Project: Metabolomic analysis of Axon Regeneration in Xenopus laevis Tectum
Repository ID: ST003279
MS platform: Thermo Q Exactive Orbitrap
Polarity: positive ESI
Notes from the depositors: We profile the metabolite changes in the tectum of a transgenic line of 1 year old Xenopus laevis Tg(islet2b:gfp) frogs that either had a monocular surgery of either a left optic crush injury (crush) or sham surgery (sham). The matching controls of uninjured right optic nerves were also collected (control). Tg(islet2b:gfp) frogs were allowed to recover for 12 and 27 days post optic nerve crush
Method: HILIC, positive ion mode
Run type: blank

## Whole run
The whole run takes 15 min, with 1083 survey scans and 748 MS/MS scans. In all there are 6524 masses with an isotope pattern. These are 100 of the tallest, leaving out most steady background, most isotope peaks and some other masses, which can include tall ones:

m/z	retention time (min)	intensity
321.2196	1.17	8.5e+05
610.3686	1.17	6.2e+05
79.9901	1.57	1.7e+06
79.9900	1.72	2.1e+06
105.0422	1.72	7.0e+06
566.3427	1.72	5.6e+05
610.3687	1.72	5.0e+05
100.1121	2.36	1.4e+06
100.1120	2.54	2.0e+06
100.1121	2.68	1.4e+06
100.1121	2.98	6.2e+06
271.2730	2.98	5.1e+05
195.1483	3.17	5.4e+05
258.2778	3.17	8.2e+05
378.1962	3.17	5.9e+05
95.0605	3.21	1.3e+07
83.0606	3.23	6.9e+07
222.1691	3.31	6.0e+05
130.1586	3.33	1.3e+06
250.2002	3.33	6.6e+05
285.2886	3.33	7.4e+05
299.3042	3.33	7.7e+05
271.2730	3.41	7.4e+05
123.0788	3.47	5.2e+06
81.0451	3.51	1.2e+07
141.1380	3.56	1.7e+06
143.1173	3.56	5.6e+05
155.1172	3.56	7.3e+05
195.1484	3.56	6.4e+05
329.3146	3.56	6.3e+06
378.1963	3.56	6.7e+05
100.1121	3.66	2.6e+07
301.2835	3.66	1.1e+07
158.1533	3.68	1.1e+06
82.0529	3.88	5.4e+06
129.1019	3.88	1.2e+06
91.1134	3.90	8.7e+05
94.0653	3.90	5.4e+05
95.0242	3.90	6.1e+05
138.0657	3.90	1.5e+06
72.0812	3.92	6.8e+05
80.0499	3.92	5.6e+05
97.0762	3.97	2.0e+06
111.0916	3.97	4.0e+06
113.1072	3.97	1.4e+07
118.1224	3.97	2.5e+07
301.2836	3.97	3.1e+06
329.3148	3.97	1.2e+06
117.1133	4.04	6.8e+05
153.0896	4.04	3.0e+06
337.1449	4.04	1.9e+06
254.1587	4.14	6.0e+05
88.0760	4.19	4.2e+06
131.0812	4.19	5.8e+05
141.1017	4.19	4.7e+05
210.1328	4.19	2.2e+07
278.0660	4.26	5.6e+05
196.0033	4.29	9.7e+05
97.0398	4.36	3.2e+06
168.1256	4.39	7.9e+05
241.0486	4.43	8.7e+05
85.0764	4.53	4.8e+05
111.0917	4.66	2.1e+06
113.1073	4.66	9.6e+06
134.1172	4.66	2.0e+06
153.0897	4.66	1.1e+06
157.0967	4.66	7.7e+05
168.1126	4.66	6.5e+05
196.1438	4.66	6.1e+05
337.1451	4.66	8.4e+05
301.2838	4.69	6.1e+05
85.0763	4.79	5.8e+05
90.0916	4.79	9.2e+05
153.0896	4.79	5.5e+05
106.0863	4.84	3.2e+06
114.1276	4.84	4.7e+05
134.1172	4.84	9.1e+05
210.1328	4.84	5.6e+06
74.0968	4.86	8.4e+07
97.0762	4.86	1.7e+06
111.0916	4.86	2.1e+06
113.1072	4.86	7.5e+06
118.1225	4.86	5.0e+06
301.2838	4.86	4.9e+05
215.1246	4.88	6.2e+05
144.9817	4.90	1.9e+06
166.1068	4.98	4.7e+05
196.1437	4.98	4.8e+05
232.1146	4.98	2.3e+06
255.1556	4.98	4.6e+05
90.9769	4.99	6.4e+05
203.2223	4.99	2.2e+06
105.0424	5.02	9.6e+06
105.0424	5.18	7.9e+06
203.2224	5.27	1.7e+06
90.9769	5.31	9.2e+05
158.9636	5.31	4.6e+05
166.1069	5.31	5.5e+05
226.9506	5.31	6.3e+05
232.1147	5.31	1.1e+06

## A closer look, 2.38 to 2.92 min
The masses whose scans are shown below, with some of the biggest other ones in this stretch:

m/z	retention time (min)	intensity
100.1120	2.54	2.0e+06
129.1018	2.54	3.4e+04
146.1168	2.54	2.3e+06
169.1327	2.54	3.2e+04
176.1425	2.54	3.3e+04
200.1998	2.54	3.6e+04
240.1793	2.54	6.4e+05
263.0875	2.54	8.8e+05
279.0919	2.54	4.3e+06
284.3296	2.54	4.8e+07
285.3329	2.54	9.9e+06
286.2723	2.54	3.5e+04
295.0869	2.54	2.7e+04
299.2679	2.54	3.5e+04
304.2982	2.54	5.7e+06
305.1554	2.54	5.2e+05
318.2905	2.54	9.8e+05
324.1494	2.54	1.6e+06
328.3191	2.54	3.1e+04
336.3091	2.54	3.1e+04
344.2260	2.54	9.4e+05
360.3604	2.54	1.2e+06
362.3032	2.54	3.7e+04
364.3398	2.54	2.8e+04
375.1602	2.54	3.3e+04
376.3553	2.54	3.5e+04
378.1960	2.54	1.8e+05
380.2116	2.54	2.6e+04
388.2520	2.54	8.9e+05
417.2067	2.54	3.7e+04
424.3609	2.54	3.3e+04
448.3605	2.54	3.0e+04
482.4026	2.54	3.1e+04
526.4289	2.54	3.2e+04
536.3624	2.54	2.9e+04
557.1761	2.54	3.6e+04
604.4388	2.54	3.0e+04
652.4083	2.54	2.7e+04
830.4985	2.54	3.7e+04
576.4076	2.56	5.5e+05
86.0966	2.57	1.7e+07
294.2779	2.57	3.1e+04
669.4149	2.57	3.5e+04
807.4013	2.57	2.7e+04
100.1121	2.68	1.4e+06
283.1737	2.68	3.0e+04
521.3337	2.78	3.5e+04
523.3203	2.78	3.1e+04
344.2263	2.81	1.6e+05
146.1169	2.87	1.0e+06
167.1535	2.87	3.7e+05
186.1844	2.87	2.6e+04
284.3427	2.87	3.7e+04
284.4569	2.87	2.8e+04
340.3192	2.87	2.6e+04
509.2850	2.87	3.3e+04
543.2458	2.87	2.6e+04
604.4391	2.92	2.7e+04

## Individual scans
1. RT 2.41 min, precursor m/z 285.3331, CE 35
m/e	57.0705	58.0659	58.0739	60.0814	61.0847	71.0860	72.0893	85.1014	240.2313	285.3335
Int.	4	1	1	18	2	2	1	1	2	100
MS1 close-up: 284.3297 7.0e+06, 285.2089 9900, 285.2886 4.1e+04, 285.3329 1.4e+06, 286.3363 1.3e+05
Likely formula C19H42N ([M]+, ion C19H42N+). Estimated probability 0.87. Likely class: Organonitrogen compounds. What was isolated is the M+1 isotope of that ion.

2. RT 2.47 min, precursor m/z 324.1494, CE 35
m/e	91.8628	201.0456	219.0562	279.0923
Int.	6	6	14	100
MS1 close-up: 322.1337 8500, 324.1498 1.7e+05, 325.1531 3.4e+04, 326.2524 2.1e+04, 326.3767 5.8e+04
Formula candidates: C19H19FN3O+ 0.10. Precursor loses C2H7N to 279.0923.

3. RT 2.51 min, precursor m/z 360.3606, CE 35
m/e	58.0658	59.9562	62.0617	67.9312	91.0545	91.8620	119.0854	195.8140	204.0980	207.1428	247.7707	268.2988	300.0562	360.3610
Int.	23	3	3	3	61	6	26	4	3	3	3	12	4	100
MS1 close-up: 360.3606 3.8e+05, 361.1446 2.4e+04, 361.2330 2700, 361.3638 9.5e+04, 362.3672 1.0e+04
Likely formula C25H46N ([M]+, ion C25H46N+). Estimated probability 0.94. Likely class: Benzene and substituted derivatives.
Peak assignments:
m/z 360.3610 C25H46N+ (precursor)
m/z 268.2988 C18H38N+ (C7H8 lost)
m/z 119.0854 C9H11+
m/z 91.0545 C7H7+
m/z 58.0658 C3H8N+
Ranked candidates for C25H46N [M]+:
(4-ethylphenyl)methyl-dimethyl-tetradecylazanium, CCCCCCCCCCCCCC[N+](C)(C)Cc1ccc(CC)cc1 (0.49)
Cetalkonium, CCCCCCCCCCCCCCCC[N+](C)(C)Cc1ccccc1 (0.13)
none of these (0.38)

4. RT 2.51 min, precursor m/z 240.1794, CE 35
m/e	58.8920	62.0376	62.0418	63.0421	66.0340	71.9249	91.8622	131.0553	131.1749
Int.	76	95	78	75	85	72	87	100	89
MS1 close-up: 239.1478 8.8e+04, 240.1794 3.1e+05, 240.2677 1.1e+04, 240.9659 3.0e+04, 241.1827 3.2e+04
The ion is C10H26NO5+. A better scan would help confirm this. Much of the strong signal is not assigned to this ion.

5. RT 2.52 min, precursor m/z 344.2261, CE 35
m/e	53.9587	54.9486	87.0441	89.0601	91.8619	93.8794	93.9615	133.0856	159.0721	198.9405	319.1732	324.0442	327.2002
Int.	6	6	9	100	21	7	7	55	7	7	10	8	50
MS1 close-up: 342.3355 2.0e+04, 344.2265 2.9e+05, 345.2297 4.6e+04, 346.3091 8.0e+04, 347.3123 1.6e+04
Best structure, with high confidence: heptaethylene glycol, OCCOCCOCCOCCOCCOCCOCCO (C14H30O8, [M+NH4]+). Estimated probability 0.91. Likely class: Organooxygen compounds.
Peak assignments:
m/z 327.2002 C14H31O8+ (NH3 lost)
m/z 133.0856 C6H13O3+
m/z 89.0601 C4H9O2+
m/z 87.0441 C4H7O2+
Ranked candidates for C14H30O8 [M+NH4]+:
heptaethylene glycol, OCCOCCOCCOCCOCCOCCOCCO (0.91)
none of these (0.09)

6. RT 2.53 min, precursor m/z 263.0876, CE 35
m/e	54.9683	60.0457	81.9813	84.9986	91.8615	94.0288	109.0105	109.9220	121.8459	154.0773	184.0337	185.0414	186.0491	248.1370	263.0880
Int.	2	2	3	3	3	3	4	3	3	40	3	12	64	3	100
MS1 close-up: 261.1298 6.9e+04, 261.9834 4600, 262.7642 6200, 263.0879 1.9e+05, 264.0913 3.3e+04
[M]+ of C18H15S; a weak lead is triphenylsulfonium, c1ccc([S+](c2ccccc2)c2ccccc2)cc1 or something close to it. Estimated probability 0.52.
Peak assignments:
m/z 263.0880 C18H15S+ (precursor)
m/z 186.0491 C12H10S+•
m/z 185.0414 C12H9S+ (C6H6 lost)
m/z 154.0773 C12H10+•
m/z 109.0105 C6H5S+ (C12H10 lost)
Ranked candidates for C18H15S [M]+:
triphenylsulfonium, c1ccc([S+](c2ccccc2)c2ccccc2)cc1 (0.49)
none of these (0.51)

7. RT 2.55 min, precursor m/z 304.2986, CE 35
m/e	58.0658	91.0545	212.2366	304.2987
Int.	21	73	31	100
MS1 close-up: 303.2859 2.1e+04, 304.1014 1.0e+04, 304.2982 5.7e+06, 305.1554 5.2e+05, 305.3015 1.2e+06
Benzododecinium, CCCCCCCCCCCC[N+](C)(C)Cc1ccccc1 or a close isomer (C21H38N, [M]+). Estimated probability 0.97. Likely class: Benzene and substituted derivatives.
Peak assignments:
m/z 304.2987 C21H38N+ (precursor)
m/z 212.2366 C14H30N+ (C7H8 lost)
m/z 91.0545 C7H7+
m/z 58.0658 C3H8N+

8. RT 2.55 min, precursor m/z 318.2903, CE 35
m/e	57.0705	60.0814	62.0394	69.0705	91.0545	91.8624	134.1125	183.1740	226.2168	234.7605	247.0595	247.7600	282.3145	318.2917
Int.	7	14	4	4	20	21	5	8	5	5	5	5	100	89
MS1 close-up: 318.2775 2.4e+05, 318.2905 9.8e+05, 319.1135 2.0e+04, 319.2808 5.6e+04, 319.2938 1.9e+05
Formula candidates: C19H41ClN+ 0.10. Precursor loses HCl to 282.3145.

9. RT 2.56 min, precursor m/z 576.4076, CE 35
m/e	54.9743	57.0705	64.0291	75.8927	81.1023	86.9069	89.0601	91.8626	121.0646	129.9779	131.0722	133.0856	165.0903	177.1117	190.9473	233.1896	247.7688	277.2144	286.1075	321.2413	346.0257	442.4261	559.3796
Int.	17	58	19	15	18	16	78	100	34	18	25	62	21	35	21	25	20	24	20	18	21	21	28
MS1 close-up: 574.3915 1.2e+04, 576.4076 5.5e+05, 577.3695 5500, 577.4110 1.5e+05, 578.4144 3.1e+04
Best ion formula, uncertain: C30H58NO9+. Estimated probability 0.74.
Peak assignments:
m/z 442.4261 C27H56NO3+ (C3H2O6 lost)
m/z 233.1896 C16H25O+
m/z 177.1117 C8H17O4+
m/z 165.0903 C10H13O2+
m/z 133.0856 C6H13O3+
m/z 121.0646 C8H9O+
m/z 89.0601 C4H9O2+
m/z 57.0705 C4H9+

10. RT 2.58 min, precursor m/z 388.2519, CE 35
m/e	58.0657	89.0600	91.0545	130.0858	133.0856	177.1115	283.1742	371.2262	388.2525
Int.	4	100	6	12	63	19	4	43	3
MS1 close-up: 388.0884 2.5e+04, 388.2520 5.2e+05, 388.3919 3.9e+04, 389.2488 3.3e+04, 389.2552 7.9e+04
[M+NH4]+ of C16H34O9; best candidate, uncertain: Octaethylene glycol, OCCOCCOCCOCCOCCOCCOCCOCCO. Estimated probability 0.67. Likely class: Organooxygen compounds.
Peak assignments:
m/z 388.2525 C16H38NO9+ (precursor)
m/z 371.2262 C16H35O9+ (NH3 lost)
m/z 177.1115 C8H17O4+
m/z 133.0856 C6H13O3+
m/z 91.0545 C7H7+
m/z 89.0600 C4H9O2+
Ranked candidates for C16H34O9 [M+NH4]+:
Octaethylene glycol, OCCOCCOCCOCCOCCOCCOCCOCCO (0.67)
none of these (0.33)

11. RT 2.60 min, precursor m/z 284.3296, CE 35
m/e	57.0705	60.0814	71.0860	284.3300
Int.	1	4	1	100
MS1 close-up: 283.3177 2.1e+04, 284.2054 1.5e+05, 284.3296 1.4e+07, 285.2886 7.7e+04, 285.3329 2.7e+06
Likely formula C19H42N ([M]+, ion C19H42N+). Estimated probability 1.00. Likely class: Organonitrogen compounds.
Peak assignments:
m/z 284.3300 C19H42N+ (precursor)
m/z 71.0860 C5H11+
m/z 60.0814 C3H10N+
m/z 57.0705 C4H9+
Ranked candidates for C19H42N [M]+:
cetrimonium, CCCCCCCCCCCCCCCC[N+](C)(C)C (0.14)
none of these (0.86)

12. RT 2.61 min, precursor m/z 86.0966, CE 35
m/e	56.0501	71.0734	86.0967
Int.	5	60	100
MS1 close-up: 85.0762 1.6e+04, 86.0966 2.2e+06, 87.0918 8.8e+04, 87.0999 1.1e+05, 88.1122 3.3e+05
Best ion formula, uncertain: C5H12N+. Estimated probability 0.84.
Peak assignments:
m/z 86.0967 C5H12N+ (precursor)
m/z 56.0501 C3H6N+ (C2H6 lost)
Ranked candidates:
n,n,n-trimethylethenaminium, C=C[N+](C)(C)C as [M]+ (0.17)
diethyl(methanidylidene)azanium, [CH-]=[N+](CC)CC as [M+H]+ (0.07)
N-ethenyl-N-methylethanamine, C=CN(C)CC as [M+H]+ (0.03)
none of these (0.73)

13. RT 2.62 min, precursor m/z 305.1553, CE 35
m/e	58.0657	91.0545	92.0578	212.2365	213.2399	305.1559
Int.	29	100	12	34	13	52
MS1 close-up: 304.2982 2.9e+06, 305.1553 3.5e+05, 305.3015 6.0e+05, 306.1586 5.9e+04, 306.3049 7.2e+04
[M+Na]+ of C12H26O7, probably Hexaethylene glycol, OCCOCCOCCOCCOCCOCCO. Estimated probability 0.87. Likely class: Organooxygen compounds. This ion alone may not settle the call. The spectrum may be mixed.
Peak assignments:
m/z 305.1559 C12H26NaO7+ (precursor)
m/z 91.0545 C7H7+

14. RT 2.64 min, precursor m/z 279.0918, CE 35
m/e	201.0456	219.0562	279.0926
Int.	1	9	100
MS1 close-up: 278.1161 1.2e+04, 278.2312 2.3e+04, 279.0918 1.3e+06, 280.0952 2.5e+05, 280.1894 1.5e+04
The ion is C18H16OP+.

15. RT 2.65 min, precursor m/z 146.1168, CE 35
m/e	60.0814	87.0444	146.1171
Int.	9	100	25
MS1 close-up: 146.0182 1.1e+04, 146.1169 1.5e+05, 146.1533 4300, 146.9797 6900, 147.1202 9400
[M]+ of C7H16NO2; best candidate, uncertain: Acetylcholine, CC(=O)OCC[N+](C)(C)C. Estimated probability 0.52. Likely class: Organonitrogen compounds.
Peak assignments:
m/z 146.1171 C7H16NO2+ (precursor)
m/z 87.0444 C4H7O2+ (C3H9N lost)
m/z 60.0814 C3H10N+ (C4H6O2 lost)
Ranked candidates for C7H16NO2 [M]+:
Acetylcholine, CC(=O)OCC[N+](C)(C)C (0.52)
Deoxycarnitine, C[N+](C)(C)CCCC(=O)O (0.05)
none of these (0.43)

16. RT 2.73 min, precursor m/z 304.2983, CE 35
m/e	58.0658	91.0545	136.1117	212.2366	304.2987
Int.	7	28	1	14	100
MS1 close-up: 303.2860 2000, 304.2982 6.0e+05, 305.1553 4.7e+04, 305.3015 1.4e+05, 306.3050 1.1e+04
Benzododecinium, CCCCCCCCCCCC[N+](C)(C)Cc1ccccc1 or a close isomer (C21H38N, [M]+). Estimated probability 0.97. Likely class: Benzene and substituted derivatives.
Peak assignments:
m/z 304.2987 C21H38N+ (precursor)
m/z 212.2366 C14H30N+ (C7H8 lost)
m/z 91.0545 C7H7+
m/z 58.0658 C3H8N+

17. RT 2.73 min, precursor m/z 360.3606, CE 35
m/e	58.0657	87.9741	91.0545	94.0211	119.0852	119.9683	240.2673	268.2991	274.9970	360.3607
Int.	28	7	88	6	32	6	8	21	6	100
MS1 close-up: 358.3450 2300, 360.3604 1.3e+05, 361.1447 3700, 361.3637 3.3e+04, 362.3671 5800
Likely formula C25H46N ([M]+, ion C25H46N+). Estimated probability 0.95. Likely class: Benzene and substituted derivatives.
Peak assignments:
m/z 360.3607 C25H46N+ (precursor)
m/z 268.2991 C18H38N+ (C7H8 lost)
m/z 119.0852 C9H11+
m/z 91.0545 C7H7+
m/z 58.0657 C3H8N+
Ranked candidates for C25H46N [M]+:
(4-ethylphenyl)methyl-dimethyl-tetradecylazanium, CCCCCCCCCCCCCC[N+](C)(C)Cc1ccc(CC)cc1 (0.49)
Cetalkonium, CCCCCCCCCCCCCCCC[N+](C)(C)Cc1ccccc1 (0.13)
none of these (0.38)

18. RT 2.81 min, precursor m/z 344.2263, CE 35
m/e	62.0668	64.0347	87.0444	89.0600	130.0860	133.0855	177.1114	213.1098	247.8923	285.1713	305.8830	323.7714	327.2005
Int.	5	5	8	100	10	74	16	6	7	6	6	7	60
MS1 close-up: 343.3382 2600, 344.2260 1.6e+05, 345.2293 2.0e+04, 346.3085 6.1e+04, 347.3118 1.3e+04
Best structure, with high confidence: heptaethylene glycol, OCCOCCOCCOCCOCCOCCOCCO (C14H30O8, [M+NH4]+). Estimated probability 0.94. Likely class: Organooxygen compounds.
Peak assignments:
m/z 327.2005 C14H31O8+ (NH3 lost)
m/z 177.1114 C8H17O4+
m/z 133.0855 C6H13O3+
m/z 89.0600 C4H9O2+
m/z 87.0444 C4H7O2+
Ranked candidates for C14H30O8 [M+NH4]+:
heptaethylene glycol, OCCOCCOCCOCCOCCOCCOCCO (0.94)
none of these (0.06)

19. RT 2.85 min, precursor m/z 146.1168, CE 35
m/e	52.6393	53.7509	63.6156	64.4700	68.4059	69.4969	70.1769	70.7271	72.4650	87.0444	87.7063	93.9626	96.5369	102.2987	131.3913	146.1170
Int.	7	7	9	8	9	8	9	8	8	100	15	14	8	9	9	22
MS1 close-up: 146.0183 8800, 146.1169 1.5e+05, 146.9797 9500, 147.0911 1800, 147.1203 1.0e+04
[M]+ of C7H16NO2; best candidate, uncertain: Acetylcholine, CC(=O)OCC[N+](C)(C)C. Estimated probability 0.66. Likely class: Organonitrogen compounds. A better scan would help confirm this.
Peak assignments:
m/z 146.1170 C7H16NO2+ (precursor)
m/z 87.0444 C4H7O2+ (C3H9N lost)
Ranked candidates for C7H16NO2 [M]+:
Acetylcholine, CC(=O)OCC[N+](C)(C)C (0.66)
Deoxycarnitine, C[N+](C)(C)CCCC(=O)O (0.05)
none of these (0.29)

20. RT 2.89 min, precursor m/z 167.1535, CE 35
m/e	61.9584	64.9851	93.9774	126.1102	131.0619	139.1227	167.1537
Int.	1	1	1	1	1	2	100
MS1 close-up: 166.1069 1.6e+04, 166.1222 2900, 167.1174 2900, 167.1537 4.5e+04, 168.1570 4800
The ion is C10H19N2+. A better scan would help confirm this.

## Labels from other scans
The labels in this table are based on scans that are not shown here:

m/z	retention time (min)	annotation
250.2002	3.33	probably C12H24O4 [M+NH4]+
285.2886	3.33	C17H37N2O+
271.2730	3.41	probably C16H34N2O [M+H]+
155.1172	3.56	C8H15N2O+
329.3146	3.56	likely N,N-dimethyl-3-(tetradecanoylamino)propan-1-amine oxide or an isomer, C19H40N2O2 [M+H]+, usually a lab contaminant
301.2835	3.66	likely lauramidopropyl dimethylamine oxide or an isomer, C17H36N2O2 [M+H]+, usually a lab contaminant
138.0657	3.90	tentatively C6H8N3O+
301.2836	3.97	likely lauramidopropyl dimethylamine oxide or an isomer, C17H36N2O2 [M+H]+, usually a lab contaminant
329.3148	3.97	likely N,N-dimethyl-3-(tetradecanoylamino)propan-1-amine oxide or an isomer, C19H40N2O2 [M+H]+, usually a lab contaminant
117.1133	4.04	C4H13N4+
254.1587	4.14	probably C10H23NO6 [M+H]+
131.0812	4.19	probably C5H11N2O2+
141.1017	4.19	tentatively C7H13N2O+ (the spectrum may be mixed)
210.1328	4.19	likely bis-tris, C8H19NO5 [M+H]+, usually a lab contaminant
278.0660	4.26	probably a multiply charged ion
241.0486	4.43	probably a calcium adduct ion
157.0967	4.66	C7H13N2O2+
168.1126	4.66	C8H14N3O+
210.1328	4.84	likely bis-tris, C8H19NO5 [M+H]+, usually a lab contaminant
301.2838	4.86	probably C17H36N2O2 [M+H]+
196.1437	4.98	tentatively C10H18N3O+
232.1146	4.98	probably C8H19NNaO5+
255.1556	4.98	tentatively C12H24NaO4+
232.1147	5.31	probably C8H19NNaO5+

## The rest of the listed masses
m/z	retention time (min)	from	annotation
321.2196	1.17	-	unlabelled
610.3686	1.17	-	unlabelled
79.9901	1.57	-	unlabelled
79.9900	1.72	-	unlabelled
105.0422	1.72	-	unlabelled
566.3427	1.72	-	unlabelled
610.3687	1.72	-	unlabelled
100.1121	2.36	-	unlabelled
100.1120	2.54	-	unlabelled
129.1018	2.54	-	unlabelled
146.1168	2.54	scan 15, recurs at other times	tentatively Acetylcholine, C7H16NO2 [M]+ (perhaps background, or a peak's tail)
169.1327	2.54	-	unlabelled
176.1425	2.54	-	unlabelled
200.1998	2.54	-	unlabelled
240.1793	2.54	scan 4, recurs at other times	probably C10H26NO5+ (the spectrum may be mixed) (perhaps background, or a peak's tail)
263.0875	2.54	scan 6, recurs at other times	tentatively triphenylsulfonium or an isomer, C18H15S [M]+ (perhaps background, or a peak's tail)
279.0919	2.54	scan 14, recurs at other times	probably C18H16OP+ (perhaps background, or a peak's tail)
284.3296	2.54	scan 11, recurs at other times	probably C19H42N [M]+ (perhaps background, or a peak's tail)
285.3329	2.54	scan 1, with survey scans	probably an isotope peak of 284.3296
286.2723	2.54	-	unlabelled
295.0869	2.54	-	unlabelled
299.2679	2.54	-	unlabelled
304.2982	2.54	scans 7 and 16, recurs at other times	Benzododecinium or an isomer, C21H38N [M]+, usually a lab contaminant (perhaps background, or a peak's tail)
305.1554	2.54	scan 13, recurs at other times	likely Hexaethylene glycol, C12H26O7 [M+Na]+ (the spectrum may be mixed), usually a lab contaminant (perhaps background, or a peak's tail)
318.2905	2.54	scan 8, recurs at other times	unlabelled (perhaps background, or a peak's tail)
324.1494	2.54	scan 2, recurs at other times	unlabelled (perhaps background, or a peak's tail)
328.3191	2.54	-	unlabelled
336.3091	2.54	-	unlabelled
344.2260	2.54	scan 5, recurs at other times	heptaethylene glycol, C14H30O8 [M+NH4]+, usually a lab contaminant (perhaps background, or a peak's tail)
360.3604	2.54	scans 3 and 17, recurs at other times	probably C25H46N [M]+ (perhaps background, or a peak's tail)
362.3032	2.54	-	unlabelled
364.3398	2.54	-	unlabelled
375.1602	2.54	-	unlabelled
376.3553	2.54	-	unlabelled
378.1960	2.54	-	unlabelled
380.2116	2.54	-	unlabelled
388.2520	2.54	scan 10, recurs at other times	tentatively Octaethylene glycol, C16H34O9 [M+NH4]+, usually a lab contaminant (perhaps background, or a peak's tail)
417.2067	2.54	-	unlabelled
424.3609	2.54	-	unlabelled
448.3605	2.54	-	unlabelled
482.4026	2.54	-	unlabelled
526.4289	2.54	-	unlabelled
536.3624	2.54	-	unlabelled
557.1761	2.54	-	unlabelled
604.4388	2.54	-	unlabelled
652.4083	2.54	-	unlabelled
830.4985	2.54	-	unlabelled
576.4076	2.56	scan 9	tentatively C30H58NO9+
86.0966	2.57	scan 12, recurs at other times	tentatively C5H12N+ (perhaps background, or a peak's tail)
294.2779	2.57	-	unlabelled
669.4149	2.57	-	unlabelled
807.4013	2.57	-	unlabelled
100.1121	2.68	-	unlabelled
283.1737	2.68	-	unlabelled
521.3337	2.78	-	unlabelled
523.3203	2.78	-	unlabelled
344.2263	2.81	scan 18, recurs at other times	heptaethylene glycol, C14H30O8 [M+NH4]+, usually a lab contaminant (perhaps background, or a peak's tail)
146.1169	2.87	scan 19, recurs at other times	tentatively Acetylcholine, C7H16NO2 [M]+ (perhaps background, or a peak's tail)
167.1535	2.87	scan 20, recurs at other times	probably C10H19N2+ (perhaps background, or a peak's tail)
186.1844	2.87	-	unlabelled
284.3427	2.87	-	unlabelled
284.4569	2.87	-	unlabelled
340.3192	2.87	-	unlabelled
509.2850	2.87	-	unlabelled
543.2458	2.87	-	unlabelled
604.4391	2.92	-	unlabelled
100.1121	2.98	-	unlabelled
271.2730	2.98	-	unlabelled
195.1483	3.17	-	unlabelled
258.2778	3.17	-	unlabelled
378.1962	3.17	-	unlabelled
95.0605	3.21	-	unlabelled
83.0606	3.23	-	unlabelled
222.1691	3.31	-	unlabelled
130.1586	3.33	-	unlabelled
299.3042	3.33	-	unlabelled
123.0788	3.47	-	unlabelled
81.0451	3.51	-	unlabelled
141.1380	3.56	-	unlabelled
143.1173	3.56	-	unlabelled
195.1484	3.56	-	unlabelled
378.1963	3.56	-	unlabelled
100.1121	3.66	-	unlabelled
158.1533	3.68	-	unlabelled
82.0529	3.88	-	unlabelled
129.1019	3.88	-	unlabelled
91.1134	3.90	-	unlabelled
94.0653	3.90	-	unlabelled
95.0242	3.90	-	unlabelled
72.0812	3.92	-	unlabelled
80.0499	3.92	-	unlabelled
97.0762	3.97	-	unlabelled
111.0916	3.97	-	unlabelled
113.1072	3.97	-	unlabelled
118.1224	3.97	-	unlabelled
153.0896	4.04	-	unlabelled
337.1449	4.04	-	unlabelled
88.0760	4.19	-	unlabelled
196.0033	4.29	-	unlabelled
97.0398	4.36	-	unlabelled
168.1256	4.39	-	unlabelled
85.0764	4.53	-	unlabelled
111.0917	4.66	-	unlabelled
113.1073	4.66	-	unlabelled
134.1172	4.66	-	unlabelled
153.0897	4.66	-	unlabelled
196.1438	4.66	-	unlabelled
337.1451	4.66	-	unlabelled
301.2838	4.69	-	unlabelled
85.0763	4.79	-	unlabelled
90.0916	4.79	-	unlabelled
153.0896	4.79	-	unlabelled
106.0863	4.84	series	likely a PEG-type polymer or detergent, in a series with steps of C2H4O
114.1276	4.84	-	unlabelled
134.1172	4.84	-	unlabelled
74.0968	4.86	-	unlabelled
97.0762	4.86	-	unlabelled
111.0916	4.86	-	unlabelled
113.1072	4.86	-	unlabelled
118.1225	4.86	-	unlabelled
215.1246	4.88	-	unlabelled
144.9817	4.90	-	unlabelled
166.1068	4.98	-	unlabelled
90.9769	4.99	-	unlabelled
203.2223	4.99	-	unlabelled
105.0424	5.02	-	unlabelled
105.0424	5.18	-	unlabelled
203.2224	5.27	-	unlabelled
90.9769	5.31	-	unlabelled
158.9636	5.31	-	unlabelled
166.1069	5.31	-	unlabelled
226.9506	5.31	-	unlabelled